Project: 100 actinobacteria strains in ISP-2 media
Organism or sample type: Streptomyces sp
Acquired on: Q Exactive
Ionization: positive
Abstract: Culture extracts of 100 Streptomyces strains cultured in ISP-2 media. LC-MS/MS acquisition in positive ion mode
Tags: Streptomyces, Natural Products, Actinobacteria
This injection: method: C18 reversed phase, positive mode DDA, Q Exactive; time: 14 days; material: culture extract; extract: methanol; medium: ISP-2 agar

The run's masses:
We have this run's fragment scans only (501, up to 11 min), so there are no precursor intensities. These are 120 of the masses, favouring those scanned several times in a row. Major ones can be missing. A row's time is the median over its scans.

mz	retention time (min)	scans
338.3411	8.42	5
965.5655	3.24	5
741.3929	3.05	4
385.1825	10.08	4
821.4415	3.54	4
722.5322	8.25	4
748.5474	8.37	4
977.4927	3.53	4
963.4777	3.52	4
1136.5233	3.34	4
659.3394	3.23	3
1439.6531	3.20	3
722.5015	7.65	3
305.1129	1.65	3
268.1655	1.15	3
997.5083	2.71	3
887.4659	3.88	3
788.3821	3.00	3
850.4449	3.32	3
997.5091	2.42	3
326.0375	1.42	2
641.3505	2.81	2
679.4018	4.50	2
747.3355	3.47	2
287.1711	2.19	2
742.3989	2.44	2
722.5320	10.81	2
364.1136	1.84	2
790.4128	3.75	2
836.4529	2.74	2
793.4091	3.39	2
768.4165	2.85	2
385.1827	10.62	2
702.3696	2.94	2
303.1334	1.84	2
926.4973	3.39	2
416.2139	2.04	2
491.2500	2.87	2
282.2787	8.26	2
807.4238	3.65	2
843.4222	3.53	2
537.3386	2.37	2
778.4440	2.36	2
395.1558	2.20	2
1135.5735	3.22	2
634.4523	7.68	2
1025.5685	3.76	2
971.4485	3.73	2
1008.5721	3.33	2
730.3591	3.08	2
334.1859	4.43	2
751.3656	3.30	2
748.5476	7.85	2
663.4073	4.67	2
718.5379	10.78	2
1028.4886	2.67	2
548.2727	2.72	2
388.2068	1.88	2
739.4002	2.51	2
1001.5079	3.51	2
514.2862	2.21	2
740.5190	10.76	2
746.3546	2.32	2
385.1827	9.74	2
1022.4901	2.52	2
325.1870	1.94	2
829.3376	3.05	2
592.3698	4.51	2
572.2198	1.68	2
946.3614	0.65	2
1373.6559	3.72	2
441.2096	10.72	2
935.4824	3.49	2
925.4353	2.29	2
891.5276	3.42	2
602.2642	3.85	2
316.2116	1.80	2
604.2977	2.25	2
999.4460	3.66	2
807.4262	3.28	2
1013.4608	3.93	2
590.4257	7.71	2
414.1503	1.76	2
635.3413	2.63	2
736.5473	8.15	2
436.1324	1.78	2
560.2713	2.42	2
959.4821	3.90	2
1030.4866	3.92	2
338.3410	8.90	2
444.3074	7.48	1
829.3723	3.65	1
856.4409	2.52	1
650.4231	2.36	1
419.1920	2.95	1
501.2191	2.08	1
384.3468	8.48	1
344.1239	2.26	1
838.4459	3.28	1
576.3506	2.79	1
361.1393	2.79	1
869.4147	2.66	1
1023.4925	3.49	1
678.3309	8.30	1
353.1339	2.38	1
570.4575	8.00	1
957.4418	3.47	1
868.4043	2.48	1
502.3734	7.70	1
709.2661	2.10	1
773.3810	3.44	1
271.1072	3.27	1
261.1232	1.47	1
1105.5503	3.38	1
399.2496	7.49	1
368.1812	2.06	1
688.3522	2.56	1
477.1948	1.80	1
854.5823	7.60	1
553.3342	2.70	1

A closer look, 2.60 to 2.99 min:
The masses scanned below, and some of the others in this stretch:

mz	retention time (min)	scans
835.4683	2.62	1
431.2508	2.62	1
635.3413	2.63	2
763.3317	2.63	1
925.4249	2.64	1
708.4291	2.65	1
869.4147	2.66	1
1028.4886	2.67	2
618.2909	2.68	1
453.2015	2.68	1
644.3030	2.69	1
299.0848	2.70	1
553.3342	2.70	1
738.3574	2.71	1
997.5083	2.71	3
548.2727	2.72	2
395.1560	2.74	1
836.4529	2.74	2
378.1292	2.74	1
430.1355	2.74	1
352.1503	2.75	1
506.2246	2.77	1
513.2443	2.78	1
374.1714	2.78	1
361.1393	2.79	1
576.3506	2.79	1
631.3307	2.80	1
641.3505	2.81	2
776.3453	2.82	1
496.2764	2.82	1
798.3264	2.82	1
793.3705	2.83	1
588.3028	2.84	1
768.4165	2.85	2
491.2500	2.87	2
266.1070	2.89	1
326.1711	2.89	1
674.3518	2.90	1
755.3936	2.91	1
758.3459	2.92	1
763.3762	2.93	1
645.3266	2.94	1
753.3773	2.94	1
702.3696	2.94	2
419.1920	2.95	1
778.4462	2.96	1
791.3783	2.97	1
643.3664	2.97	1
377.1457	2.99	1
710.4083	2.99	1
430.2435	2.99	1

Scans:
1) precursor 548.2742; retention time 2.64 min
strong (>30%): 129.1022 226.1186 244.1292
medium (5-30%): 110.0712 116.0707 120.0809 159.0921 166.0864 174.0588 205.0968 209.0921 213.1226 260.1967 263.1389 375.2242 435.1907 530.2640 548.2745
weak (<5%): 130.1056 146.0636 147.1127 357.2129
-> Ion C26H38N5O8+, likely [M+H]+ of C26H37N5O8; structure open. A better scan would help confirm this.
Annotated peaks: 548.2745 C26H38N5O8+ (precursor); 435.1907 C25H27N2O5+; 375.2242 C16H31N4O6+; 357.2129 C16H29N4O5+; 263.1389 C14H19N2O3+; 260.1967 C12H26N3O3+; 244.1292 C10H18N3O4+; 226.1186 C10H16N3O3+; 213.1226 C10H17N2O3+; 209.0921 C10H13N2O3+; 205.0968 C11H13N2O2+; 166.0864 C9H12NO2+; 159.0921 C10H11N2+; 147.1127 C6H15N2O2+; 129.1022 C6H13N2O+; 120.0809 C8H10N+; 116.0707 C5H10NO2+; 110.0712 C5H8N3+

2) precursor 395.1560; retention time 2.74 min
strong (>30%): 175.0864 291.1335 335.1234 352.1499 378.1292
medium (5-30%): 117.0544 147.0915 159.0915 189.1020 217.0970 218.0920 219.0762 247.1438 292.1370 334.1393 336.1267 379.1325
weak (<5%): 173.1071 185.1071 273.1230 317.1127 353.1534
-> The ion is C17H23N4O7+.
Annotated peaks: 378.1292 C17H20N3O7+ (NH3 lost); 352.1499 C16H22N3O6+ (HNCO lost); 335.1234 C16H19N2O6+ (CH4N2O lost); 334.1393 C16H20N3O5+ (CH3NO2 lost); 317.1127 C16H17N2O5+ (CH6N2O2 lost); 291.1335 C15H19N2O4+; 247.1438 C14H19N2O2+; 219.0762 C11H11N2O3+; 218.0920 C11H12N3O2+; 217.0970 C12H13N2O2+; 189.1020 C11H13N2O+; 185.1071 C12H13N2+; 175.0864 C10H11N2O+; 173.1071 C11H13N2+; 159.0915 C10H11N2+; 147.0915 C9H11N2+; 117.0544 C5H9O3+

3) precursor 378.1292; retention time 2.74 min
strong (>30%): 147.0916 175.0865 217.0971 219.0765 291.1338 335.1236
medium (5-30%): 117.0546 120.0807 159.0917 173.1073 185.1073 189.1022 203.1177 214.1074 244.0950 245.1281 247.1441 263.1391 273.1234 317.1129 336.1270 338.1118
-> The ion is C17H20N3O7+. This ion alone may not settle the call.
Annotated peaks: 335.1236 C16H19N2O6+ (HNCO lost); 317.1129 C16H17N2O5+ (CH3NO2 lost); 291.1338 C15H19N2O4+ (C2HNO3 lost); 273.1234 C15H17N2O3+; 263.1391 C14H19N2O3+; 247.1441 C14H19N2O2+; 245.1281 C14H17N2O2+; 219.0765 C11H11N2O3+; 217.0971 C12H13N2O2+; 214.1074 C10H16NO4+; 203.1177 C12H15N2O+; 189.1022 C11H13N2O+; 185.1073 C12H13N2+; 175.0865 C10H11N2O+; 173.1073 C11H13N2+; 159.0917 C10H11N2+; 147.0916 C9H11N2+; 120.0807 C8H10N+; 117.0546 C5H9O3+

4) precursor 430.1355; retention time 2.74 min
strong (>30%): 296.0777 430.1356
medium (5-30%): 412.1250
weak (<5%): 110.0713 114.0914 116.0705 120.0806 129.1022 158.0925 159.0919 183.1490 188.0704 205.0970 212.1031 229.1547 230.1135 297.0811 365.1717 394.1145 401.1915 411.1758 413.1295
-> Tentatively O=c1[nH]c(=O)c2nc(-c3c[nH]c4ccccc34)c(=O)n(CC(O)C(O)C(O)CO)c2[nH]1 (C19H19N5O7, [M+H]+). Likely class: Pteridines and derivatives.
Structure candidates for C19H19N5O7 [M+H]+, most likely first: O=c1[nH]c(=O)c2nc(-c3c[nH]c4ccccc34)c(=O)n(CC(O)C(O)C(O)CO)c2[nH]1 (0.59); something else (0.41)
Annotated peaks: 430.1356 C19H20N5O7+ (precursor); 412.1250 C19H18N5O6+ (H2O lost); 188.0704 C11H10NO2+; 129.1022 C6H13N2O+

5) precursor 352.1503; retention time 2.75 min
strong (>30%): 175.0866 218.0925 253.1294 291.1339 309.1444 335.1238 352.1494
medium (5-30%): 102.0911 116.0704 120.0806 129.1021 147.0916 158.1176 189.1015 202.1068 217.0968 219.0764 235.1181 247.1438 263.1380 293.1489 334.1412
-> The ion is C16H22N3O6+.
Annotated peaks: 352.1494 C16H22N3O6+ (precursor); 335.1238 C16H19N2O6+ (NH3 lost); 334.1412 C16H20N3O5+ (H2O lost); 309.1444 C15H21N2O5+ (HNCO lost); 293.1489 C15H21N2O4+ (CHNO2 lost); 291.1339 C15H19N2O4+ (CH3NO2 lost); 263.1380 C14H19N2O3+ (C2H3NO3 lost); 247.1438 C14H19N2O2+; 235.1181 C10H19O6+; 219.0764 C11H11N2O3+; 218.0925 C11H12N3O2+; 217.0968 C12H13N2O2+; 202.1068 C9H16NO4+; 189.1015 C11H13N2O+; 175.0866 C10H11N2O+; 158.1176 C8H16NO2+; 147.0916 C9H11N2+; 129.1021 C6H13N2O+; 120.0806 C8H10N+; 116.0704 C5H10NO2+; 102.0911 C5H12NO+

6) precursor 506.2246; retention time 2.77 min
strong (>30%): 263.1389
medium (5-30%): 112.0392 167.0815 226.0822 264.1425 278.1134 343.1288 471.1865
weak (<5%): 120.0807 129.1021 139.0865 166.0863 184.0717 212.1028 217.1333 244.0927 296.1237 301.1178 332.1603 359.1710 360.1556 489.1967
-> Ion C23H32N5O8+, likely [M+H]+ of C23H31N5O8; structure open.
Structure candidates for C23H31N5O8 [M+H]+, most likely first: CC(=O)NC(CO)C(=O)NC(CC(N)=O)C(=O)N1CCCC1C(=O)NC(Cc1ccccc1)C(=O)O (in silico) (0.16); something else (0.84)
Annotated peaks: 471.1865 C23H27N4O7+ (H2O + NH3 lost); 343.1288 C18H19N2O5+; 278.1134 C13H16N3O4+; 263.1389 C14H19N2O3+; 226.0822 C9H12N3O4+; 167.0815 C8H11N2O2+; 129.1021 C6H13N2O+; 112.0392 C5H6NO2+

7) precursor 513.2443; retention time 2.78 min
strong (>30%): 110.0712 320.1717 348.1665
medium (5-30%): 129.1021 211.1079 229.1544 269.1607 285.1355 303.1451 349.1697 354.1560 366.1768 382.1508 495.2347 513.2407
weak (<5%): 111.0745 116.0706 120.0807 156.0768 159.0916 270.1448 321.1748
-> Ion C25H33N6O6+, likely [M+H]+ of C25H32N6O6; structure open.
Annotated peaks: 513.2407 C25H33N6O6+ (precursor); 495.2347 C25H31N6O5+ (H2O lost); 382.1508 C19H20N5O4+; 366.1768 C16H24N5O5+; 354.1560 C18H20N5O3+; 348.1665 C16H22N5O4+; 320.1717 C15H22N5O3+; 303.1451 C15H19N4O3+; 285.1355 C15H17N4O2+; 270.1448 C12H20N3O4+; 269.1607 C12H21N4O3+; 229.1544 C11H21N2O3+; 211.1079 C10H15N2O3+; 129.1021 C6H13N2O+; 110.0712 C5H8N3+

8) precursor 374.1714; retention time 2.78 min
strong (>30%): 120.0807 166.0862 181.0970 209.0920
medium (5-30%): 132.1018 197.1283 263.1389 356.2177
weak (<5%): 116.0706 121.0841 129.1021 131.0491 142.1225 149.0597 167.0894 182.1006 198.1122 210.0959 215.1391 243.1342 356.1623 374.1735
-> Ion C19H24N3O5+, likely [M+H]+ of C19H23N3O5; structure open.
Structure candidates for C19H23N3O5 [M+H]+, most likely first: O=C1CCC(C(=O)N2CCCC2C(=O)NC(Cc2ccccc2)C(=O)O)N1 (in silico) (0.12); O=C1CCC(C(=O)NC(Cc2ccccc2)C(=O)N2CCCC2C(=O)O)N1 (0.05); something else (0.83)
Annotated peaks: 374.1735 C19H24N3O5+ (precursor); 263.1389 C14H19N2O3+; 209.0920 C10H13N2O3+; 197.1283 C10H17N2O2+; 181.0970 C9H13N2O2+; 166.0862 C9H12NO2+; 132.1018 C6H14NO2+; 120.0807 C8H10N+

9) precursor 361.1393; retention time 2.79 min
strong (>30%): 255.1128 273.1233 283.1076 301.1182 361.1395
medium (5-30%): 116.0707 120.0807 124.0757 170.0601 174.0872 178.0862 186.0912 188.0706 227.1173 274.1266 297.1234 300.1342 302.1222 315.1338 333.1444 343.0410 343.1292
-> Ion C18H21N2O6+, likely [M+H]+ of C18H20N2O6; structure open.
Structure candidates for C18H20N2O6 [M+H]+, most likely first: CC1=C(CCC(=O)O)C(=Cc2[nH]c(C=O)c(C)c2CCC(=O)O)NC1=O (in silico) (0.09); Cc1c(-c2[nH]c(C=O)c(CCC(=O)O)c2C)[nH]c(C=O)c1CCC(=O)O (in silico) (0.03); Cc1c(C=O)[nH]c(-c2[nH]c(C=O)c(C)c2CCC(=O)O)c1CCC(=O)O (in silico) (0.03); something else (0.85)
Annotated peaks: 361.1395 C18H21N2O6+ (precursor); 343.1292 C18H19N2O5+ (H2O lost); 333.1444 C17H21N2O5+ (CO lost); 315.1338 C17H19N2O4+ (CH2O2 lost); 301.1182 C16H17N2O4+ (C2H4O2 lost); 297.1234 C17H17N2O3+ (CH2O2 + H2O lost); 283.1076 C16H15N2O3+ (C2H6O3 lost); 273.1233 C15H17N2O3+ (C3H4O3 lost); 255.1128 C15H15N2O2+; 227.1173 C14H15N2O+; 188.0706 C11H10NO2+; 186.0912 C12H12NO+; 178.0862 C10H12NO2+; 170.0601 C11H8NO+; 124.0757 C7H10NO+; 120.0807 C8H10N+; 116.0707 C5H10NO2+

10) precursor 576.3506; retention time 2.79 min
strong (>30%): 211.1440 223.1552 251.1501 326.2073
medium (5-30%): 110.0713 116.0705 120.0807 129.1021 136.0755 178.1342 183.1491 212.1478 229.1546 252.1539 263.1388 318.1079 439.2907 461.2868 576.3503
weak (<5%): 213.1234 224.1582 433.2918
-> Ion C28H46N7O6+, likely [M+H]+ of C28H45N7O6; structure open.
Structure candidates for C28H45N7O6 [M+H]+, most likely first: CC(C)CC(NC(=O)C1CCCN1C(=O)C(CC(C)C)NC(=O)C(N)Cc1cnc[nH]1)C(=O)N1CCCC1C(=O)O (0.13); CCC(C)C(NC(=O)C1CCCN1C(=O)C(NC(=O)C(N)Cc1cnc[nH]1)C(C)CC)C(=O)N1CCCC1C(=O)O (in silico) (0.04); CCC(C)C(NC(=O)C(N)Cc1cnc[nH]1)C(=O)N1CCCC1C(=O)NC(CC(C)C)C(=O)N1CCCC1C(=O)O (in silico) (0.03); something else (0.80)
Annotated peaks: 576.3503 C28H46N7O6+ (precursor); 461.2868 C23H37N6O4+; 439.2907 C22H39N4O5+; 433.2918 C22H37N6O3+; 318.1079 C15H16N3O5+; 263.1388 C14H19N2O3+; 229.1546 C11H21N2O3+; 213.1234 C10H17N2O3+; 211.1440 C11H19N2O2+; 183.1491 C10H19N2O+; 178.1342 C10H16N3+; 136.0755 C8H10NO+; 129.1021 C6H13N2O+; 120.0807 C8H10N+; 116.0705 C5H10NO2+; 110.0713 C5H8N3+

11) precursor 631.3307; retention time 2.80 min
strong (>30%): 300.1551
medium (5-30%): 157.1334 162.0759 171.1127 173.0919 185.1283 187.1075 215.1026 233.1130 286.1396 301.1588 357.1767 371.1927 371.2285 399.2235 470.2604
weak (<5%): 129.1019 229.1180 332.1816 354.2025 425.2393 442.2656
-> Tentative composition C27H47N6O11+. A better scan would help confirm this.
Annotated peaks: 332.1816 C14H26N3O6+; 300.1551 C13H22N3O5+; 286.1396 C12H20N3O5+; 233.1130 C9H17N2O5+; 229.1180 C10H17N2O4+; 215.1026 C9H15N2O4+; 187.1075 C8H15N2O3+; 185.1283 C9H17N2O2+; 173.0919 C7H13N2O3+; 171.1127 C8H15N2O2+; 162.0759 C6H12NO4+; 157.1334 C8H17N2O+; 129.1019 C6H13N2O+

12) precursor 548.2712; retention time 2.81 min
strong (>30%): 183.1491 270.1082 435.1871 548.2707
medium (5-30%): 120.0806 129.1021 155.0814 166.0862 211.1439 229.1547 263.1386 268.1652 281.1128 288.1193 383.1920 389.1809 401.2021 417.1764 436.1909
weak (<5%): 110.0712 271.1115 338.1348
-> Ion C26H38N5O8+, likely [M+H]+ of C26H37N5O8; structure open.
Annotated peaks: 548.2707 C26H38N5O8+ (precursor); 435.1871 C20H27N4O7+; 417.1764 C20H25N4O6+; 401.2021 C17H29N4O7+; 389.1809 C19H25N4O5+; 383.1920 C17H27N4O6+; 288.1193 C11H18N3O6+; 281.1128 C13H17N2O5+; 270.1082 C11H16N3O5+; 268.1652 C13H22N3O3+; 263.1386 C14H19N2O3+; 229.1547 C11H21N2O3+; 211.1439 C11H19N2O2+; 183.1491 C10H19N2O+; 166.0862 C9H12NO2+; 155.0814 C7H11N2O2+; 129.1021 C6H13N2O+; 120.0806 C8H10N+

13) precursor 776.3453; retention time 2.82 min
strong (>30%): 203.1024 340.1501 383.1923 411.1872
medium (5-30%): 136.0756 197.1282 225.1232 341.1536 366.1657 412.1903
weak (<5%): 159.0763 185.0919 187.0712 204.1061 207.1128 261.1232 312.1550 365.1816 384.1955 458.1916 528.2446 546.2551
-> Ion C35H50N7O13+, likely [M+H]+ of C35H49N7O13; structure open.
Structure candidates for C35H49N7O13 [M+H]+, most likely first: CC(C)CC(NC(=O)C1CCC(=O)N1)C(=O)NC(CC(=O)O)C(=O)NC(C)C(=O)NC(Cc1ccc(O)cc1)C(=O)N1CCCC1C(=O)NC(CO)C(=O)O (in silico) (0.10); something else (0.90)
Annotated peaks: 225.1232 C11H17N2O3+; 203.1024 C8H15N2O4+; 197.1282 C10H17N2O2+; 136.0756 C8H10NO+

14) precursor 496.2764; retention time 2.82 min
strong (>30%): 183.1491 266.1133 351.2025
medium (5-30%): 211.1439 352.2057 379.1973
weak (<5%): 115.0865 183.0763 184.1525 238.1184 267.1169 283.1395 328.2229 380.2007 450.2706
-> Ion C23H38N5O7+, likely [M+H]+ of C23H37N5O7; structure open.
Structure candidates for C23H37N5O7 [M+H]+, most likely first: CCC(C)C(NC(=O)C1CCCN1C(=O)CNC(=O)C1CCC(=O)N1)C(=O)NC(C(=O)O)C(C)C (in silico) (0.15); CC(C)CC(NC(=O)C1CCCN1C(=O)CNC(=O)C1CCC(=O)N1)C(=O)NC(C(=O)O)C(C)C (in silico) (0.04); something else (0.81)
Annotated peaks: 379.1973 C18H27N4O5+; 351.2025 C17H27N4O4+; 266.1133 C12H16N3O4+; 238.1184 C11H16N3O3+; 211.1439 C11H19N2O2+; 183.1491 C10H19N2O+

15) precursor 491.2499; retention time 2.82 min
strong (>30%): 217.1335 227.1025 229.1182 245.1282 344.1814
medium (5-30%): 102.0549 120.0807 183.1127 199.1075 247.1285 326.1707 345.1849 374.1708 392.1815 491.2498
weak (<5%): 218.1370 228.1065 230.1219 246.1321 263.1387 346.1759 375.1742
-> Ion C24H35N4O7+, likely [M+H]+ of C24H34N4O7; structure open.
Structure candidates for C24H34N4O7 [M+H]+, most likely first: CC(C)C(NC(=O)C(CCC(=O)O)NC(=O)C1CCCN1C(=O)C(N)Cc1ccccc1)C(=O)O (in silico) (0.23); something else (0.77)
Annotated peaks: 491.2498 C24H35N4O7+ (precursor); 392.1815 C19H26N3O6+ (C5H9NO lost); 374.1708 C19H24N3O5+; 346.1759 C18H24N3O4+; 344.1814 C15H26N3O6+; 326.1707 C15H24N3O5+; 247.1285 C10H19N2O5+; 245.1282 C14H17N2O2+; 229.1182 C10H17N2O4+; 227.1025 C10H15N2O4+; 217.1335 C13H17N2O+; 199.1075 C9H15N2O3+; 183.1127 C9H15N2O2+; 120.0807 C8H10N+; 102.0549 C4H8NO2+

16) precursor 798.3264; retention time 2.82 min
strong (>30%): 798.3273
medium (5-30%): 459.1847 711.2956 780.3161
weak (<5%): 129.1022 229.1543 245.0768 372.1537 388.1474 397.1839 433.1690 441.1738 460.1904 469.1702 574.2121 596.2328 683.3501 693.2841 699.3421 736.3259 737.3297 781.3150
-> Comes out with scan 13, and together they fit one molecule, C35H49N7O13, as [M+H]+ there and [M+Na]+ here. The ion is then C35H49N7NaO13+.
Annotated peaks: 798.3273 C35H49N7NaO13+ (precursor); 780.3161 C35H47N7NaO12+ (H2O lost); 736.3259 C34H47N7NaO10+ (CH2O3 lost); 229.1543 C11H21N2O3+; 129.1022 C6H13N2O+

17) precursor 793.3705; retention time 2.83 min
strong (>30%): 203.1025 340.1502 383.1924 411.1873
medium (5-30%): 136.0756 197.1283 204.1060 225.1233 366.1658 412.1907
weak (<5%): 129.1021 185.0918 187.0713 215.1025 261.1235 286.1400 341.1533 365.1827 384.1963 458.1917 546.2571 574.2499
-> Comes out with scan 13, and together they fit one molecule, C35H49N7O13, as [M+H]+ there and [M+NH4]+ here. That would make the ion C35H53N8O13+.
Annotated peaks: 225.1233 C11H17N2O3+; 203.1025 C8H15N2O4+; 197.1283 C10H17N2O2+; 136.0756 C8H10NO+

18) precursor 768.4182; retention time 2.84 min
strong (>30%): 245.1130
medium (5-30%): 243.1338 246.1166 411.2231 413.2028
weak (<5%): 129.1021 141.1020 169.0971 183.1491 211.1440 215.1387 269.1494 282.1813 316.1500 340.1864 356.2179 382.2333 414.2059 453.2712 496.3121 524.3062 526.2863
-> Tentative composition C35H58N7O12+.
Annotated peaks: 282.1813 C14H24N3O3+; 245.1130 C10H17N2O5+; 243.1338 C11H19N2O4+; 169.0971 C8H13N2O2+

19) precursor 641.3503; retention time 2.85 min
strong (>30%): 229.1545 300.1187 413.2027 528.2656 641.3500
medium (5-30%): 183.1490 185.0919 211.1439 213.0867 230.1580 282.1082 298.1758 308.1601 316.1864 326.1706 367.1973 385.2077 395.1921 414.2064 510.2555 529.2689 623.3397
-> Ion C29H49N6O10+, likely [M+H]+ of C29H48N6O10; structure open.
Annotated peaks: 641.3500 C29H49N6O10+ (precursor); 623.3397 C29H47N6O9+ (H2O lost); 528.2656 C23H38N5O9+; 510.2555 C23H36N5O8+; 413.2027 C18H29N4O7+; 326.1706 C15H24N3O5+; 316.1864 C14H26N3O5+; 308.1601 C15H22N3O4+; 300.1187 C12H18N3O6+; 298.1758 C14H24N3O4+; 282.1082 C12H16N3O5+; 229.1545 C11H21N2O3+; 213.0867 C9H13N2O4+; 211.1439 C11H19N2O2+; 185.0919 C8H13N2O3+; 183.1490 C10H19N2O+

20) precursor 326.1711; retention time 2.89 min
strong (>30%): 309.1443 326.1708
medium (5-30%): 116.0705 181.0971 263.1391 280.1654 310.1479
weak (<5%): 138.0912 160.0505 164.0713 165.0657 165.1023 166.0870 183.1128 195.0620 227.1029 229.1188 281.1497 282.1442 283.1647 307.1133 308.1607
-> The ion is C15H24N3O5+.
Annotated peaks: 326.1708 C15H24N3O5+ (precursor); 309.1443 C15H21N2O5+ (NH3 lost); 282.1442 C13H20N3O4+ (C2H4O lost); 280.1654 C14H22N3O3+ (CH2O2 lost); 263.1391 C14H19N2O3+ (CH5NO2 lost); 181.0971 C9H13N2O2+; 116.0705 C5H10NO2+

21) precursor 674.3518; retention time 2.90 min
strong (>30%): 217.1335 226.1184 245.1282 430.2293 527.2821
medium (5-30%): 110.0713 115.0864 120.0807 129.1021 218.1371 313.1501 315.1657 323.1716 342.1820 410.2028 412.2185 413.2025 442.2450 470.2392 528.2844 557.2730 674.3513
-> Likely CC(C)C(NC(=O)C(CO)NC(=O)C(CCC(N)=O)NC(=O)C1CCCN1C(=O)C1CCCN1C(=O)C(N)Cc1ccccc1)C(=O)O or a close isomer (C32H47N7O9, [M+H]+). Likely class: Polypeptides.
Annotated peaks: 674.3513 C32H48N7O9+ (precursor); 527.2821 C23H39N6O8+; 430.2293 C18H32N5O7+; 413.2025 C18H29N4O7+; 412.2185 C18H30N5O6+; 410.2028 C18H28N5O6+; 342.1820 C19H24N3O3+; 245.1282 C14H17N2O2+; 226.1184 C10H16N3O3+; 217.1335 C13H17N2O+; 129.1021 C6H13N2O+; 120.0807 C8H10N+; 115.0864 C5H11N2O+; 110.0713 C5H8N3+

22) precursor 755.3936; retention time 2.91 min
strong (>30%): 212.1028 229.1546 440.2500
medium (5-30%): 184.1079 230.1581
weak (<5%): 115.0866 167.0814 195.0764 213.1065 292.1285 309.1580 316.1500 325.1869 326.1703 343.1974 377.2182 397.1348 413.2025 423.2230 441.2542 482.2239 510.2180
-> Ion C33H55N8O12+, likely [M+H]+ of C33H54N8O12; structure open.
Annotated peaks: 229.1546 C11H21N2O3+; 212.1028 C9H14N3O3+; 184.1079 C8H14N3O2+; 167.0814 C8H11N2O2+

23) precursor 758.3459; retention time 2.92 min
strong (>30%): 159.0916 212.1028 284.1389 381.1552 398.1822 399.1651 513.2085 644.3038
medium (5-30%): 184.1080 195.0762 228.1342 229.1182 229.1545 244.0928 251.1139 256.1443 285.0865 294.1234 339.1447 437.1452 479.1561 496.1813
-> Ion C34H48N9O11+, likely [M+H]+ of C34H47N9O11; structure open. Likely class: Polypeptides.
Structure candidates for C34H47N9O11 [M+H]+, most likely first: CC(C)C(NC(=O)C(CCC(N)=O)NC(=O)C(CC(=O)O)NC(=O)C(Cc1c[nH]c2ccccc12)NC(=O)C1CCCN1C(=O)C(N)CC(N)=O)C(=O)O (in silico) (0.10); something else (0.90)
Annotated peaks: 644.3038 C30H42N7O9+; 294.1234 C17H16N3O2+; 285.0865 C15H13N2O4+; 284.1389 C16H18N3O2+; 256.1443 C15H18N3O+; 244.0928 C9H14N3O5+; 229.1545 C11H21N2O3+; 229.1182 C10H17N2O4+; 228.1342 C10H18N3O3+; 212.1028 C9H14N3O3+; 195.0762 C9H11N2O3+; 184.1080 C8H14N3O2+; 159.0916 C10H11N2+

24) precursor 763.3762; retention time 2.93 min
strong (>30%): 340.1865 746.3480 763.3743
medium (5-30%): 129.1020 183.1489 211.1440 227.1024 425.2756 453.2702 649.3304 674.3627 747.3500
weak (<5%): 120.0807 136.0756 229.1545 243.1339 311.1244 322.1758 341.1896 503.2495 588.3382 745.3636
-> Ion C36H52N8NaO9+, likely [M+Na]+ of C36H52N8O9; structure open.
Annotated peaks: 763.3743 C36H52N8NaO9+ (precursor); 746.3480 C36H49N7NaO9+ (NH3 lost); 745.3636 C36H50N8NaO8+ (H2O lost); 229.1545 C11H21N2O3+; 211.1440 C11H19N2O2+; 183.1489 C10H19N2O+; 136.0756 C8H10NO+; 129.1020 C6H13N2O+; 120.0807 C8H10N+

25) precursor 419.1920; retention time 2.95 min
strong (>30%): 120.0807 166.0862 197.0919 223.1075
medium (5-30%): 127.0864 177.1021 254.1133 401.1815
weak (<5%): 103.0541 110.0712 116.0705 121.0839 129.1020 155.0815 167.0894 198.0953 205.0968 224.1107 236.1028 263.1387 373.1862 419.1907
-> Ion C20H27N4O6+, likely [M+H]+ of C20H26N4O6; structure open.
Annotated peaks: 419.1907 C20H27N4O6+ (precursor); 401.1815 C20H25N4O5+ (H2O lost); 254.1133 C11H16N3O4+; 223.1075 C11H15N2O3+; 197.0919 C9H13N2O3+; 177.1021 C10H13N2O+; 166.0862 C9H12NO2+; 127.0864 C6H11N2O+; 120.0807 C8H10N+

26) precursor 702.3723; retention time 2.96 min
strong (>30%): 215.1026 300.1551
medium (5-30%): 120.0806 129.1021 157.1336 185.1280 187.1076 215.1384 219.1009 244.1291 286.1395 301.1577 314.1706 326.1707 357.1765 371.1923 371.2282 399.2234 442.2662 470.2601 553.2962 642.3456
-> Small ions: 157.1336 C8H17N2O+, 120.0806 C8H10N+.

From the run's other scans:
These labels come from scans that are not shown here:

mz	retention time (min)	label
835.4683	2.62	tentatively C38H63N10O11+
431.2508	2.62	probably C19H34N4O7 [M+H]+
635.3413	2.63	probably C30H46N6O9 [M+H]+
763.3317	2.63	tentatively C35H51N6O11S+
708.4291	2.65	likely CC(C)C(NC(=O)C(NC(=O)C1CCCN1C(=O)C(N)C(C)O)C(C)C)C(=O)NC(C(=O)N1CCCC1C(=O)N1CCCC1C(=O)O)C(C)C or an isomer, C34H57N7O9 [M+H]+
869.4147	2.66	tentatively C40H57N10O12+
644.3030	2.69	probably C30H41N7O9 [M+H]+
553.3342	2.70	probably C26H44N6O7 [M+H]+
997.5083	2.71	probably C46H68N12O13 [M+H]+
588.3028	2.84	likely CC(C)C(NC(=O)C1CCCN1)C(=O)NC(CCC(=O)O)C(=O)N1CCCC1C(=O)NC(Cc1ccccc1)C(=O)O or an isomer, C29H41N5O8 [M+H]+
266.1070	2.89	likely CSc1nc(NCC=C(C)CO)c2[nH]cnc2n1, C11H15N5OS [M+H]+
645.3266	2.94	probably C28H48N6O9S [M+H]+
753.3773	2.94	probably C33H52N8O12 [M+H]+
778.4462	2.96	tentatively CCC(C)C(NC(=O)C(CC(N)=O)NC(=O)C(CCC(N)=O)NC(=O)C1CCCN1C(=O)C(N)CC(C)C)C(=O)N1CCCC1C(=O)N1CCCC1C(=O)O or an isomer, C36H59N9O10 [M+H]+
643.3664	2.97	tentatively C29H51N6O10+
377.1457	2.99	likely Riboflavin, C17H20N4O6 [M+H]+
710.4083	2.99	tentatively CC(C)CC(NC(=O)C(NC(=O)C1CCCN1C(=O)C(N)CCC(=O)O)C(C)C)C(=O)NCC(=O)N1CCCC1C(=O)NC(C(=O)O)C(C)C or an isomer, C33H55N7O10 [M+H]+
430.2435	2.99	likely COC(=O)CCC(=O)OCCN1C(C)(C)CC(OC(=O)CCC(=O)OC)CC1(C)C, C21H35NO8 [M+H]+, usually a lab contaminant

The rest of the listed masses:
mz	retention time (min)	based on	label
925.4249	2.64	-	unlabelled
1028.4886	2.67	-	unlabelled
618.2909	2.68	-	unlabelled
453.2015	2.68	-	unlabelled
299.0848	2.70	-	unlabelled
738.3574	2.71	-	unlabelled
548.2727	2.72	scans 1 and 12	probably C26H37N5O8 [M+H]+
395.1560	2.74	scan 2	C17H23N4O7+
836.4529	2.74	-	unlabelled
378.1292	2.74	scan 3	probably C17H20N3O7+
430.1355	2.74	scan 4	tentatively O=c1[nH]c(=O)c2nc(-c3c[nH]c4ccccc34)c(=O)n(CC(O)C(O)C(O)CO)c2[nH]1, C19H19N5O7 [M+H]+
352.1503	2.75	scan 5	C16H22N3O6+
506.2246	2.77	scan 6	probably C23H31N5O8 [M+H]+
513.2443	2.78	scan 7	probably C25H32N6O6 [M+H]+
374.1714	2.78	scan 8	probably C19H23N3O5 [M+H]+
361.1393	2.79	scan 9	probably C18H20N2O6 [M+H]+
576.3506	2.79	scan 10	probably C28H45N7O6 [M+H]+
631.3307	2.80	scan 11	tentatively C27H47N6O11+
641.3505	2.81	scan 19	probably C29H48N6O10 [M+H]+
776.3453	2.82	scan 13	probably C35H49N7O13 [M+H]+
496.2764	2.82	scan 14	probably C23H37N5O7 [M+H]+
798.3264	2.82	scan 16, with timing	probably [M+Na]+ of the molecule that gives 776.3453 (C35H49N7O13)
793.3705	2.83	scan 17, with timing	probably [M+NH4]+ of the molecule that gives 776.3453 (C35H49N7O13)
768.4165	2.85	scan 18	tentatively C35H58N7O12+
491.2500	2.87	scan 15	probably C24H34N4O7 [M+H]+
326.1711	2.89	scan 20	C15H24N3O5+
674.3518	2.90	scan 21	likely CC(C)C(NC(=O)C(CO)NC(=O)C(CCC(N)=O)NC(=O)C1CCCN1C(=O)C1CCCN1C(=O)C(N)Cc1ccccc1)C(=O)O or an isomer, C32H47N7O9 [M+H]+
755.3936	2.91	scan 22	probably C33H54N8O12 [M+H]+
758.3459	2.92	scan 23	probably C34H47N9O11 [M+H]+
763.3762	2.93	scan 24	probably C36H52N8O9 [M+Na]+
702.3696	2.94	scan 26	unlabelled
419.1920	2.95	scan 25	probably C20H26N4O6 [M+H]+
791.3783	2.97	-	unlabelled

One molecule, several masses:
- At 2.82 min, 3 masses probably come from one molecule, C35H49N7O13: 776.3453 [M+H]+, 798.3264 [M+Na]+ and 793.3705 [M+NH4]+.